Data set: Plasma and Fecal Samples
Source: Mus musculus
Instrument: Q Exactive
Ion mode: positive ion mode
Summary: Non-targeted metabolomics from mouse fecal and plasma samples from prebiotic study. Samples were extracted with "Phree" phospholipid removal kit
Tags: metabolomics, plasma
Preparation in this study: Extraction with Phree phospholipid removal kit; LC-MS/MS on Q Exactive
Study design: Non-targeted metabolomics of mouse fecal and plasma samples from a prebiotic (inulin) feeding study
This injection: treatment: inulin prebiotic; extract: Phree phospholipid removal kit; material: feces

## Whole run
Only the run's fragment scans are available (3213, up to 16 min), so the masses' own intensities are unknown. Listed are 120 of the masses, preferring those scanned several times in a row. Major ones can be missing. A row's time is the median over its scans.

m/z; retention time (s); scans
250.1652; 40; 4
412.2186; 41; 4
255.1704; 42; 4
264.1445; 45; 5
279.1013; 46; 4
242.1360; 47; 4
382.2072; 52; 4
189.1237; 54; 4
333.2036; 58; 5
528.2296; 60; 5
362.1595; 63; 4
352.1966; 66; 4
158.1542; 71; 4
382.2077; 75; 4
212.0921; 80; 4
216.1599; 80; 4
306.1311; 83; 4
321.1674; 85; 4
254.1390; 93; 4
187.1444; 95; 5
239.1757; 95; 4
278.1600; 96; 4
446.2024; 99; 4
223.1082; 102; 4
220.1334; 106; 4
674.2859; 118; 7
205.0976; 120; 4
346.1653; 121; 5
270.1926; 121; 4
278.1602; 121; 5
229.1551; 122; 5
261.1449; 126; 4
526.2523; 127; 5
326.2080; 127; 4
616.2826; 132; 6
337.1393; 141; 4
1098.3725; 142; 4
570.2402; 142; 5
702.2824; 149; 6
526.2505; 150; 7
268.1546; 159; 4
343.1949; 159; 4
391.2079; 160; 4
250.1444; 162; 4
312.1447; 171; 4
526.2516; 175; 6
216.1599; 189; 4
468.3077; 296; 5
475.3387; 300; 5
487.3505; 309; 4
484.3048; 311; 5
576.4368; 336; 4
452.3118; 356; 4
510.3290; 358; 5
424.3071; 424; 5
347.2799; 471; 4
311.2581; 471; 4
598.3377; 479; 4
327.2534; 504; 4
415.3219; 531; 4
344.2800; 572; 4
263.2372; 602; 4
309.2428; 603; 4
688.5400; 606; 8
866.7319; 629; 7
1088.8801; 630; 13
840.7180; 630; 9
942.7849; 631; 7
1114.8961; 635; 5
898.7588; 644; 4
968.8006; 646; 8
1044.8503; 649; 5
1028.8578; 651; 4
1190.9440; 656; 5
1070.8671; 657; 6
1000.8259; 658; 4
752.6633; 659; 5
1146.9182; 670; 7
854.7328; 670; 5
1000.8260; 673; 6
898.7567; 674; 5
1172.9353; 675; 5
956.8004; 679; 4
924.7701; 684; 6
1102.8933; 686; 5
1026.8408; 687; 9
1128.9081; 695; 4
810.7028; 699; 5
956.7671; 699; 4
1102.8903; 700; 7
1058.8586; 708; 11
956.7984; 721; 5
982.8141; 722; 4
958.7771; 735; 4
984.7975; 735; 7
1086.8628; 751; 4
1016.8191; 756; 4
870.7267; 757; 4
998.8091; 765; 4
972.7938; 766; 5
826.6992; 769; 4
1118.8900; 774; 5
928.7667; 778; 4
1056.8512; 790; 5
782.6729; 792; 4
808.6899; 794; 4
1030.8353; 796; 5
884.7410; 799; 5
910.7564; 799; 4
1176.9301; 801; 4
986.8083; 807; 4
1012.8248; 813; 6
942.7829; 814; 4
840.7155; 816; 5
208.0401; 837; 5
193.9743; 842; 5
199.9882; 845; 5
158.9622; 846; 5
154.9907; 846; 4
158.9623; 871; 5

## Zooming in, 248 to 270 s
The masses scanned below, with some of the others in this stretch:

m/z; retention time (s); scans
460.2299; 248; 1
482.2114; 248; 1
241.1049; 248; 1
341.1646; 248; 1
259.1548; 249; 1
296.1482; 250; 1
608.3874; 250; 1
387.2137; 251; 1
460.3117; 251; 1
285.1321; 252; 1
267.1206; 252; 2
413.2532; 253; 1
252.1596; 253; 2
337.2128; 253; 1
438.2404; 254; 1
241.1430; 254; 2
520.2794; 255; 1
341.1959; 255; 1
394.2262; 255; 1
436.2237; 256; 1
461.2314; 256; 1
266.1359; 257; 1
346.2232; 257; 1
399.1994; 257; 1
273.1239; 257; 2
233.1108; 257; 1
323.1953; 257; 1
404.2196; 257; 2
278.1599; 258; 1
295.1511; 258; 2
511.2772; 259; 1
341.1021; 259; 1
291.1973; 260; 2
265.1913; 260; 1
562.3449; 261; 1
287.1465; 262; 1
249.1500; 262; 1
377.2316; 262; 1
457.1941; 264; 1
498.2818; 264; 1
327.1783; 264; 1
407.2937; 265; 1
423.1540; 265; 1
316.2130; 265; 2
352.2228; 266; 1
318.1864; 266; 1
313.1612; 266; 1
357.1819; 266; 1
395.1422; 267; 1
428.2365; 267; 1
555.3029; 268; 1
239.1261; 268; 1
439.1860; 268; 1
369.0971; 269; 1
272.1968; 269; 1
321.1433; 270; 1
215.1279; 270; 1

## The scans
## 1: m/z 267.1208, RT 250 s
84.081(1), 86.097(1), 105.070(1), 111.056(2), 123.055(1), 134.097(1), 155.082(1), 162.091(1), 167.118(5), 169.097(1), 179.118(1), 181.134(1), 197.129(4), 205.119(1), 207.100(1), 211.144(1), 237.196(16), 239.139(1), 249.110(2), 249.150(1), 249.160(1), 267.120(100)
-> Ion formula probably C12H20NaO5+. Another ion of the same compound would help confirm this.

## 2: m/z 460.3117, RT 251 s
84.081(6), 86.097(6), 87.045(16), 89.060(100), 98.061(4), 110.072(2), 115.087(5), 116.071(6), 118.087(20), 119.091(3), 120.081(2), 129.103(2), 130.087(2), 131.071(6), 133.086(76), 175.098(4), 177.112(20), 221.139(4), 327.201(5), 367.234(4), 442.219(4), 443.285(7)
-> C20H46NO10+; most likely C20H42O10 as [M+NH4]+. No structure assigned. Estimated probability 0.93. Likely class: Organooxygen compounds.
Assigned peaks: m/z 87.045 C4H7O2+; m/z 89.060 C4H9O2+; m/z 131.071 C6H11O3+; m/z 133.086 C6H13O3+; m/z 175.098 C8H15O4+; m/z 177.112 C8H17O4+; m/z 327.201 C14H31O8+; m/z 443.285 C20H43O10+ (NH3 lost)
Candidates for C20H42O10 [M+NH4]+, with the chance of each: 48% OCCOCCOCCOCCOCCCCOCCOCCOCCOCCO; 8% PEG-10EO, CCOCCOCCOCCOCCOCCOCCOCCOCCOCCO; 44% not listed

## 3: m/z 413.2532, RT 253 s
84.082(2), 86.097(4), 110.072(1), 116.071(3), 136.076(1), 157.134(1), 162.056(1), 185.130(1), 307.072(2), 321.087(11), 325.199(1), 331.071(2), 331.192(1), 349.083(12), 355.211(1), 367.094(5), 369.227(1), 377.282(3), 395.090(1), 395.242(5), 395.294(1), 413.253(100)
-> Fragments with one fitting formula: 157.134 C8H17N2O+, 136.076 C8H10NO+, 116.071 C5H10NO2+, 86.097 C5H12N+, 84.082 C5H10N+.

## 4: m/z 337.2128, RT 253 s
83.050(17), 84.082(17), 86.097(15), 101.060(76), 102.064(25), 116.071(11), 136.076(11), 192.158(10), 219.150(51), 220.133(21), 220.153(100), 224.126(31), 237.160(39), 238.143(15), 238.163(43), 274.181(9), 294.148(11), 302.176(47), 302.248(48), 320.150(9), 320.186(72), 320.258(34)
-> Ion formula probably C18H29N2O4+. Estimated probability 0.55.
Assigned peaks: m/z 83.050 C5H7O+; m/z 84.082 C5H10N+; m/z 86.097 C5H12N+; m/z 101.060 C5H9O2+; m/z 116.071 C5H10NO2+; m/z 136.076 C8H10NO+; m/z 219.150 C13H19N2O+; m/z 220.133 C13H18NO2+; m/z 237.160 C13H21N2O2+; m/z 238.143 C13H20NO3+ (C5H9NO lost); m/z 274.181 C17H24NO2+ (CH5NO2 lost); m/z 302.176 C18H24NO3+ (H2O + NH3 lost); m/z 320.186 C18H26NO4+ (NH3 lost)
Candidates for C18H25NO4 [M+NH4]+, with the chance of each: 14% Asperumine, CC=C(C)C(=O)OCC1=CCN2CCC(OC(=O)C(C)=CC)C12; 86% not listed

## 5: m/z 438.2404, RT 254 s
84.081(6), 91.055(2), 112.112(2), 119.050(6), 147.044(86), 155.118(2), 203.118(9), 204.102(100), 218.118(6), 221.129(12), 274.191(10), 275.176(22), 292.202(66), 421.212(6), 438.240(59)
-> Tentative: Dicoumaroyl Spermidine (C25H31N3O4, [M+H]+), c1cc(C=CC(=O)NCCCNCCCCNC(=O)C=Cc2ccc(O)cc2)ccc1O, or a close isomer. Compound class: Benzene and substituted derivatives.
Assigned peaks: m/z 119.050 C8H7O+; m/z 147.044 C9H7O2+; m/z 203.118 C12H15N2O+; m/z 204.102 C12H14NO2+; m/z 221.129 C12H17N2O2+; m/z 274.191 C16H24N3O+; m/z 275.176 C16H23N2O2+; m/z 292.202 C16H26N3O2+; m/z 421.212 C25H29N2O4+ (NH3 lost); m/z 438.240 C25H32N3O4+ (precursor)

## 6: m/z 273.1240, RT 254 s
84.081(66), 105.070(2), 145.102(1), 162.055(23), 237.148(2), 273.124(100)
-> Ion formula probably C15H17N2O3+. Estimated probability 0.64.
Assigned peaks: m/z 84.081 C5H10N+; m/z 162.055 C9H8NO2+; m/z 273.124 C15H17N2O3+ (precursor)
Candidates for C15H16N2O3 [M+H]+, with the chance of each: 7% N-(2-oxochromen-6-yl)piperidine-2-carboxamide, O=C(Nc1ccc2oc(=O)ccc2c1)C1CCCCN1; 4% 1-oxo-2-[(3S)-2-oxoazepan-3-yl]-3H-isoindole-4-carbaldehyde, O=Cc1cccc2c1CN(C1CCCCNC1=O)C2=O; 3% 4-methyl-2-[(3S)-2-oxoazepan-3-yl]isoindole-1,3-dione, Cc1cccc2c1C(=O)N(C1CCCCNC1=O)C2=O; 86% not listed

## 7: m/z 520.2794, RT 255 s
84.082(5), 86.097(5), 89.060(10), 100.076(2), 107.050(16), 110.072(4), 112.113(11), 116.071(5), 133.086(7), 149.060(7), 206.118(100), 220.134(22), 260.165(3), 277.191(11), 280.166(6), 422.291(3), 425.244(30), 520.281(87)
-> Fragments with one fitting formula: 133.086 C6H13O3+, 112.113 C7H14N+, 107.050 C7H7O+, 89.060 C4H9O2+, 86.097 C5H12N+.

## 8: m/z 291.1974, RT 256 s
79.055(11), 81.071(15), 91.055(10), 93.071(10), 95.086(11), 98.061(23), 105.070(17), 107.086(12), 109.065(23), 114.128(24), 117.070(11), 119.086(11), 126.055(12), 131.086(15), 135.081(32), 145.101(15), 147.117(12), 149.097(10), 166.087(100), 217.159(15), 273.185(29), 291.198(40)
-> The ion is C18H27O3+. Estimated probability 1.00.
Assigned peaks: m/z 79.055 C6H7+; m/z 81.071 C6H9+; m/z 91.055 C7H7+; m/z 93.071 C7H9+; m/z 95.086 C7H11+; m/z 105.070 C8H9+; m/z 107.086 C8H11+; m/z 109.065 C7H9O+; m/z 117.070 C9H9+; m/z 119.086 C9H11+; m/z 131.086 C10H11+; m/z 135.081 C9H11O+; m/z 145.101 C11H13+; m/z 147.117 C11H15+; m/z 149.097 C10H13O+; m/z 217.159 C15H21O+ (C3H6O2 lost); m/z 273.185 C18H25O2+ (H2O lost); m/z 291.198 C18H27O3+ (precursor)

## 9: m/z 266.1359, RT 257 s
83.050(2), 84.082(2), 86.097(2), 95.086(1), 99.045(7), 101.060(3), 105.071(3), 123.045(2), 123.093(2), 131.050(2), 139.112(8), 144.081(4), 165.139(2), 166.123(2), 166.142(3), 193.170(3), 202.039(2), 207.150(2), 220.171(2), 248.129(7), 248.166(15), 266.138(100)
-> Ion formula probably C12H21NNaO4+. This scan alone may not settle the call.

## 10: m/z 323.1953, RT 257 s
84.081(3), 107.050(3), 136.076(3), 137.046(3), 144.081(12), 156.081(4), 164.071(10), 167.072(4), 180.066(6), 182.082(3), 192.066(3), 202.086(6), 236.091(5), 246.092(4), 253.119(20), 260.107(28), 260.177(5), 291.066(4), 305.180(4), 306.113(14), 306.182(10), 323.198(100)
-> Fragments with one fitting formula: 144.081 C10H10N+, 136.076 C8H10NO+, 107.050 C7H7O+, 84.081 C5H10N+.

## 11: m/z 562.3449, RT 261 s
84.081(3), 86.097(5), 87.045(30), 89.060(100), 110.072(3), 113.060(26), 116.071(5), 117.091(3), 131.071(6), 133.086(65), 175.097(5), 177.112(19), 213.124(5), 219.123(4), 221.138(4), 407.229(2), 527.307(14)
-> Ion formula probably C24H52NO13+. Estimated probability 0.66.
Assigned peaks: m/z 87.045 C4H7O2+; m/z 89.060 C4H9O2+; m/z 113.060 C6H9O2+; m/z 131.071 C6H11O3+; m/z 133.086 C6H13O3+; m/z 175.097 C8H15O4+; m/z 177.112 C8H17O4+; m/z 221.138 C10H21O5+; m/z 527.307 C24H47O12+ (H2O + NH3 lost)
Candidates for C24H48O13 [M+NH4]+, with the chance of each: 26% O=CCOCCOCCOCCOCCOCCOCCOCCOCCOCCOCCOCCO; 4% COC(=O)CCOCCOCCOCCOCCOCCOCCOCCOCCOCCOCCO; 70% not listed

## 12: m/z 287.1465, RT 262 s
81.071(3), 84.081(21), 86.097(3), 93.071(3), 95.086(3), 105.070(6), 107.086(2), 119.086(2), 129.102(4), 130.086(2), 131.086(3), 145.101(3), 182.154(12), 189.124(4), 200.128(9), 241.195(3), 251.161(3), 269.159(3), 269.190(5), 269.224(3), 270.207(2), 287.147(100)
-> Fragments with one fitting formula: 145.101 C11H13+, 131.086 C10H11+, 119.086 C9H11+, 107.086 C8H11+, 105.070 C8H9+, 95.086 C7H11+, 93.071 C7H9+, 86.097 C5H12N+, 84.081 C5H10N+, 81.071 C6H9+.

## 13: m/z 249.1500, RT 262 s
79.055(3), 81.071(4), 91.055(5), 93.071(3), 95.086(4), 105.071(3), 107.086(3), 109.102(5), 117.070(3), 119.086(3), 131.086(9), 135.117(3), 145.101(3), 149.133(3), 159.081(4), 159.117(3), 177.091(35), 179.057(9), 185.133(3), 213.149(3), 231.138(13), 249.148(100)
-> C15H21O3+; most likely C15H20O3 as [M+H]+. No structure assigned. Estimated probability 0.82.
Assigned peaks: m/z 79.055 C6H7+; m/z 81.071 C6H9+; m/z 91.055 C7H7+; m/z 93.071 C7H9+; m/z 95.086 C7H11+; m/z 105.071 C8H9+; m/z 107.086 C8H11+; m/z 109.102 C8H13+; m/z 117.070 C9H9+; m/z 119.086 C9H11+; m/z 131.086 C10H11+; m/z 135.117 C10H15+; m/z 145.101 C11H13+; m/z 149.133 C11H17+; m/z 159.081 C11H11O+ (C4H10O2 lost); m/z 159.117 C12H15+ (C3H6O3 lost); m/z 177.091 C11H13O2+ (C4H8O lost); m/z 185.133 C14H17+ (CH2O2 + H2O lost); m/z 231.138 C15H19O2+ (H2O lost); m/z 249.148 C15H21O3+ (precursor)

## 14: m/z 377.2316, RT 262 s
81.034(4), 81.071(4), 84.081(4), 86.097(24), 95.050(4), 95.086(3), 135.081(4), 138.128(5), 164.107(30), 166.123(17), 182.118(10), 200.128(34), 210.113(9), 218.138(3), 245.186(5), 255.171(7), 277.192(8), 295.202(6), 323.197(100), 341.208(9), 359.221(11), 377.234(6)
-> Losses from the precursor: H2O to 359.221. Fragments with one fitting formula: 86.097 C5H12N+.

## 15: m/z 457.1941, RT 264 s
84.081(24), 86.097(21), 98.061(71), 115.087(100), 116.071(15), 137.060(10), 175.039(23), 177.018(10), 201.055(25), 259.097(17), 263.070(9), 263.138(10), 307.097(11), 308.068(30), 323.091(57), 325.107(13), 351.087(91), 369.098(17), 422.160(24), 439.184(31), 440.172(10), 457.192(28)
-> Losses from the precursor: H2O to 439.184. Fragments with one fitting formula: 137.060 C8H9O2+, 116.071 C5H10NO2+, 115.087 C5H11N2O+, 98.061 C5H8NO+, 86.097 C5H12N+, 84.081 C5H10N+. Ranked ion formulas (unconfirmed): C20H25N8O5+, score 0.08.

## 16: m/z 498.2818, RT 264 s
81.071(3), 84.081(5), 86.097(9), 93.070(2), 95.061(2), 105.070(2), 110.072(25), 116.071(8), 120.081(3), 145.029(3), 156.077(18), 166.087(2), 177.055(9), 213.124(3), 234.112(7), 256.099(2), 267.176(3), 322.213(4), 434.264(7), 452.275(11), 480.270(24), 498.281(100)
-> Ranked ion formulas (unconfirmed): C24H40N3O8+, score 0.69. Top candidate: [M+H]+ of C24H39N3O8. Under C24H40N3O8+: fragments: 480.270 C24H38N3O7+, 452.275 C23H38N3O6+, 434.264 C23H36N3O5+, 322.213 C17H28N3O3+, 267.176 C19H23O+, 256.099 C15H14NO3+, 234.112 C13H16NO3+, 213.124 C10H17N2O3+, 177.055 C10H9O3+, 166.087 C9H12NO2+, 156.077 C6H10N3O2+, 145.029 C9H5O2+, 120.081 C8H10N+, 116.071 C5H10NO2+, 110.072 C5H8N3+, 105.070 C8H9+, 95.061 C5H7N2+, 93.070 C7H9+, 86.097 C5H12N+, 84.081 C5H10N+, 81.071 C6H9+.

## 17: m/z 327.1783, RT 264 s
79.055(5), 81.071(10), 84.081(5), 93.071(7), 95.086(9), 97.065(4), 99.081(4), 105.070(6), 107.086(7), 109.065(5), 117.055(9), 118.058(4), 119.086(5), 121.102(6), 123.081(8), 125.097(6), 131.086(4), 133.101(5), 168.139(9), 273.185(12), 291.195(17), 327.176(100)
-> Fragments with one fitting formula: 133.101 C10H13+, 131.086 C10H11+, 125.097 C8H13O+, 123.081 C8H11O+, 121.102 C9H13+, 119.086 C9H11+, 117.055 C5H9O3+, 109.065 C7H9O+, 107.086 C8H11+, 105.070 C8H9+, 99.081 C6H11O+, 97.065 C6H9O+, 95.086 C7H11+, 93.071 C7H9+, 84.081 C5H10N+, 81.071 C6H9+, 79.055 C6H7+.

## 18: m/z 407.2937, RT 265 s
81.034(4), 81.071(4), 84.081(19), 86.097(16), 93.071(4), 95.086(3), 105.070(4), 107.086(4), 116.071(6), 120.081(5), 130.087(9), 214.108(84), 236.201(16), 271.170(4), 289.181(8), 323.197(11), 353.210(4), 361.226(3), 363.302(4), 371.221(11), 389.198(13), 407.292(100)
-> Fragments with one fitting formula: 130.087 C6H12NO2+, 120.081 C8H10N+, 116.071 C5H10NO2+, 86.097 C5H12N+, 84.081 C5H10N+.

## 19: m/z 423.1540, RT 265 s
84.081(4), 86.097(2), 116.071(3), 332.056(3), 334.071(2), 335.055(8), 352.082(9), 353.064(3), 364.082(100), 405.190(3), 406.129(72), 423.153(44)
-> Losses from the precursor: NH3 to 406.129, C3H9N to 364.082. Ranked ion formulas (unconfirmed): C23H23N2O6+, score 0.53; C15H27N4O8S+, score 0.18. Under C23H23N2O6+: fragment formulas: 406.129 C23H20NO6+, 364.082 C20H14NO6+, 352.082 C19H14NO6+, 335.055 C19H11O6+, 84.081 C5H10N+.

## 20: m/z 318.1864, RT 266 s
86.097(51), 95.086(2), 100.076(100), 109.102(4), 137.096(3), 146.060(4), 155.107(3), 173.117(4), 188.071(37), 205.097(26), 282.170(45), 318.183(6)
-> Fragments with one fitting formula: 100.076 C5H10NO+, 86.097 C5H12N+.

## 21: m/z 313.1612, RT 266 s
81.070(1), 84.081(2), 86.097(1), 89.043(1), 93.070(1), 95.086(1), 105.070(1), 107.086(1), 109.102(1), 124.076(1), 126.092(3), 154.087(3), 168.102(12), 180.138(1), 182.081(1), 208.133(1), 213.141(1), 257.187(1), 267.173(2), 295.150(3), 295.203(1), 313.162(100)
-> Ranked ion formulas (unconfirmed): C11H25N2O8+, score 0.90. Top candidate: [M+H]+ of C11H24N2O8. Under C11H25N2O8+: fragments: 295.150 C11H23N2O7+, 182.081 C9H12NO3+, 168.102 C9H14NO2+, 154.087 C8H12NO2+, 126.092 C7H12NO+, 124.076 C7H10NO+, 109.102 C8H13+, 107.086 C8H11+, 105.070 C8H9+, 95.086 C7H11+, 93.070 C7H9+, 86.097 C5H12N+, 84.081 C5H10N+, 81.070 C6H9+.

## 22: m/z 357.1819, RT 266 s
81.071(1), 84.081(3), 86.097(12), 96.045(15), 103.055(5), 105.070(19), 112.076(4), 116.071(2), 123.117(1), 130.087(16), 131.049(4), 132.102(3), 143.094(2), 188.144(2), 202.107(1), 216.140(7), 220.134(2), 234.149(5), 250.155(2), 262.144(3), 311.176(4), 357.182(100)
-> Losses from the precursor: CH2O2 to 311.176. Ranked ion formulas (unconfirmed): C20H25N2O4+, score 0.87. Top candidate: [M+H]+ of C20H24N2O4. Under C20H25N2O4+: fragment formulas: 311.176 C19H23N2O2+, 262.144 C15H20NO3+, 234.149 C14H20NO2+, 220.134 C13H18NO2+, 216.140 C14H18NO+, 202.107 C9H16NO4+, 188.144 C13H18N+, 132.102 C6H14NO2+, 131.049 C9H7O+, 130.087 C6H12NO2+, 123.117 C9H15+, 116.071 C5H10NO2+, 112.076 C6H10NO+, 105.070 C8H9+, 103.055 C8H7+, 96.045 C5H6NO+, 86.097 C5H12N+, 84.081 C5H10N+, 81.071 C6H9+.

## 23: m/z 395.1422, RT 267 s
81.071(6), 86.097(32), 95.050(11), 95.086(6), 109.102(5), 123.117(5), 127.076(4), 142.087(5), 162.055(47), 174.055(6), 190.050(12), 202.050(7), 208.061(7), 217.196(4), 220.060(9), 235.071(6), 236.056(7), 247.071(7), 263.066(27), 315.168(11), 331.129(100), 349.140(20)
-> Fragments with one fitting formula: 109.102 C8H13+, 95.086 C7H11+, 95.050 C6H7O+, 86.097 C5H12N+, 81.071 C6H9+.

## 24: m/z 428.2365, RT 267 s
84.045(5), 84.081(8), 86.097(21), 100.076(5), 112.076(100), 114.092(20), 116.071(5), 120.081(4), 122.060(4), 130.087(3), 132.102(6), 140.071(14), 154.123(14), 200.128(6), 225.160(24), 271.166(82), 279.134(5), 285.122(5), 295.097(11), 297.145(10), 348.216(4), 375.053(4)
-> Fragments with one fitting formula: 132.102 C6H14NO2+, 116.071 C5H10NO2+, 114.092 C6H12NO+, 112.076 C6H10NO+, 100.076 C5H10NO+, 86.097 C5H12N+, 84.081 C5H10N+, 84.045 C4H6NO+.

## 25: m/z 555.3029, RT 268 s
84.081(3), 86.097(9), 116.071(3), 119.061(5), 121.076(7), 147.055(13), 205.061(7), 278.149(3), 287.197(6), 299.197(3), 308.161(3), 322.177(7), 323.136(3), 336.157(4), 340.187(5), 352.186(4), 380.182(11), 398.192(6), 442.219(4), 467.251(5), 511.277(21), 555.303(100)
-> Fragments with one fitting formula: 121.076 C7H9N2+, 119.061 C7H7N2+, 116.071 C5H10NO2+, 86.097 C5H12N+, 84.081 C5H10N+. Ranked ion formulas (unconfirmed): C26H43N4O9+, score 0.32.

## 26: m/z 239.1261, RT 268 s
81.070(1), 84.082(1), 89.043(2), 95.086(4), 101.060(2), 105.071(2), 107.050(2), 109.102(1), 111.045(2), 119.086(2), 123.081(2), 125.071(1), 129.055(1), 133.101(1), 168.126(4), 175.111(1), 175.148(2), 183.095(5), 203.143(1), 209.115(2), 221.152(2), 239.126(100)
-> Losses from the precursor: CH2O to 209.115, CH2O2 + H2O to 175.111. Fragments with one fitting formula: 133.101 C10H13+, 129.055 C6H9O3+, 123.081 C8H11O+, 109.102 C8H13+, 101.060 C5H9O2+, 95.086 C7H11+, 84.082 C5H10N+, 81.070 C6H9+.

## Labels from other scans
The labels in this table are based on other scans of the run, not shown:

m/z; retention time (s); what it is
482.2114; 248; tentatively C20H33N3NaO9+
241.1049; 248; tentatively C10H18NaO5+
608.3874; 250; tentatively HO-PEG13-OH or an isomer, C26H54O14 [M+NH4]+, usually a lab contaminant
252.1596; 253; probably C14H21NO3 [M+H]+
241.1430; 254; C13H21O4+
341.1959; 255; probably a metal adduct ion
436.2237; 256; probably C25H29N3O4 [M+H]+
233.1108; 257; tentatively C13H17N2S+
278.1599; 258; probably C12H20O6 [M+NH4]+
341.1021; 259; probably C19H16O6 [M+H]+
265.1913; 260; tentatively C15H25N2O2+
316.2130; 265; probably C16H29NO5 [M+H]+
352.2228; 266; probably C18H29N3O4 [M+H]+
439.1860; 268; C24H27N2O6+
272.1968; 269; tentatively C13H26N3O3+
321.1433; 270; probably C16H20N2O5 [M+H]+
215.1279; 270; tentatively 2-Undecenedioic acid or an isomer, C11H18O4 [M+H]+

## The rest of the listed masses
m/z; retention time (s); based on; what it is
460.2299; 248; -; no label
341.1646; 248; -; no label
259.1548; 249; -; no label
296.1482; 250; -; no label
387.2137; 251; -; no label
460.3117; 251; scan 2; probably C20H42O10 [M+NH4]+
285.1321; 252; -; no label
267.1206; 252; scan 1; tentatively C12H20NaO5+
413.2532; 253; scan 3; no label
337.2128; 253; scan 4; tentatively C18H29N2O4+
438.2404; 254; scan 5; tentatively Dicoumaroyl Spermidine or an isomer, C25H31N3O4 [M+H]+
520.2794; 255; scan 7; no label
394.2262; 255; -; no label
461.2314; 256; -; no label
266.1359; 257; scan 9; tentatively C12H21NNaO4+
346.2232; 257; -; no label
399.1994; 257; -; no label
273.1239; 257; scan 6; tentatively C15H17N2O3+
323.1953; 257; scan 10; no label
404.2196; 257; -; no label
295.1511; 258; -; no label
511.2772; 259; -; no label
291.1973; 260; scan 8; C18H27O3+
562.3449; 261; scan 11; tentatively C24H52NO13+
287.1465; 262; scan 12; no label
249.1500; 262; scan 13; probably C15H20O3 [M+H]+
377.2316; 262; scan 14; no label
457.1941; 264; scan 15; no label
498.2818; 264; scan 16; no label
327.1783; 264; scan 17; no label
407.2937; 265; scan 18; no label
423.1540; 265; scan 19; no label
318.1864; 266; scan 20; no label
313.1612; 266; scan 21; no label
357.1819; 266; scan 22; no label
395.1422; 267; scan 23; no label
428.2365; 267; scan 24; no label
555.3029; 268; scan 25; no label
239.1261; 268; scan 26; no label
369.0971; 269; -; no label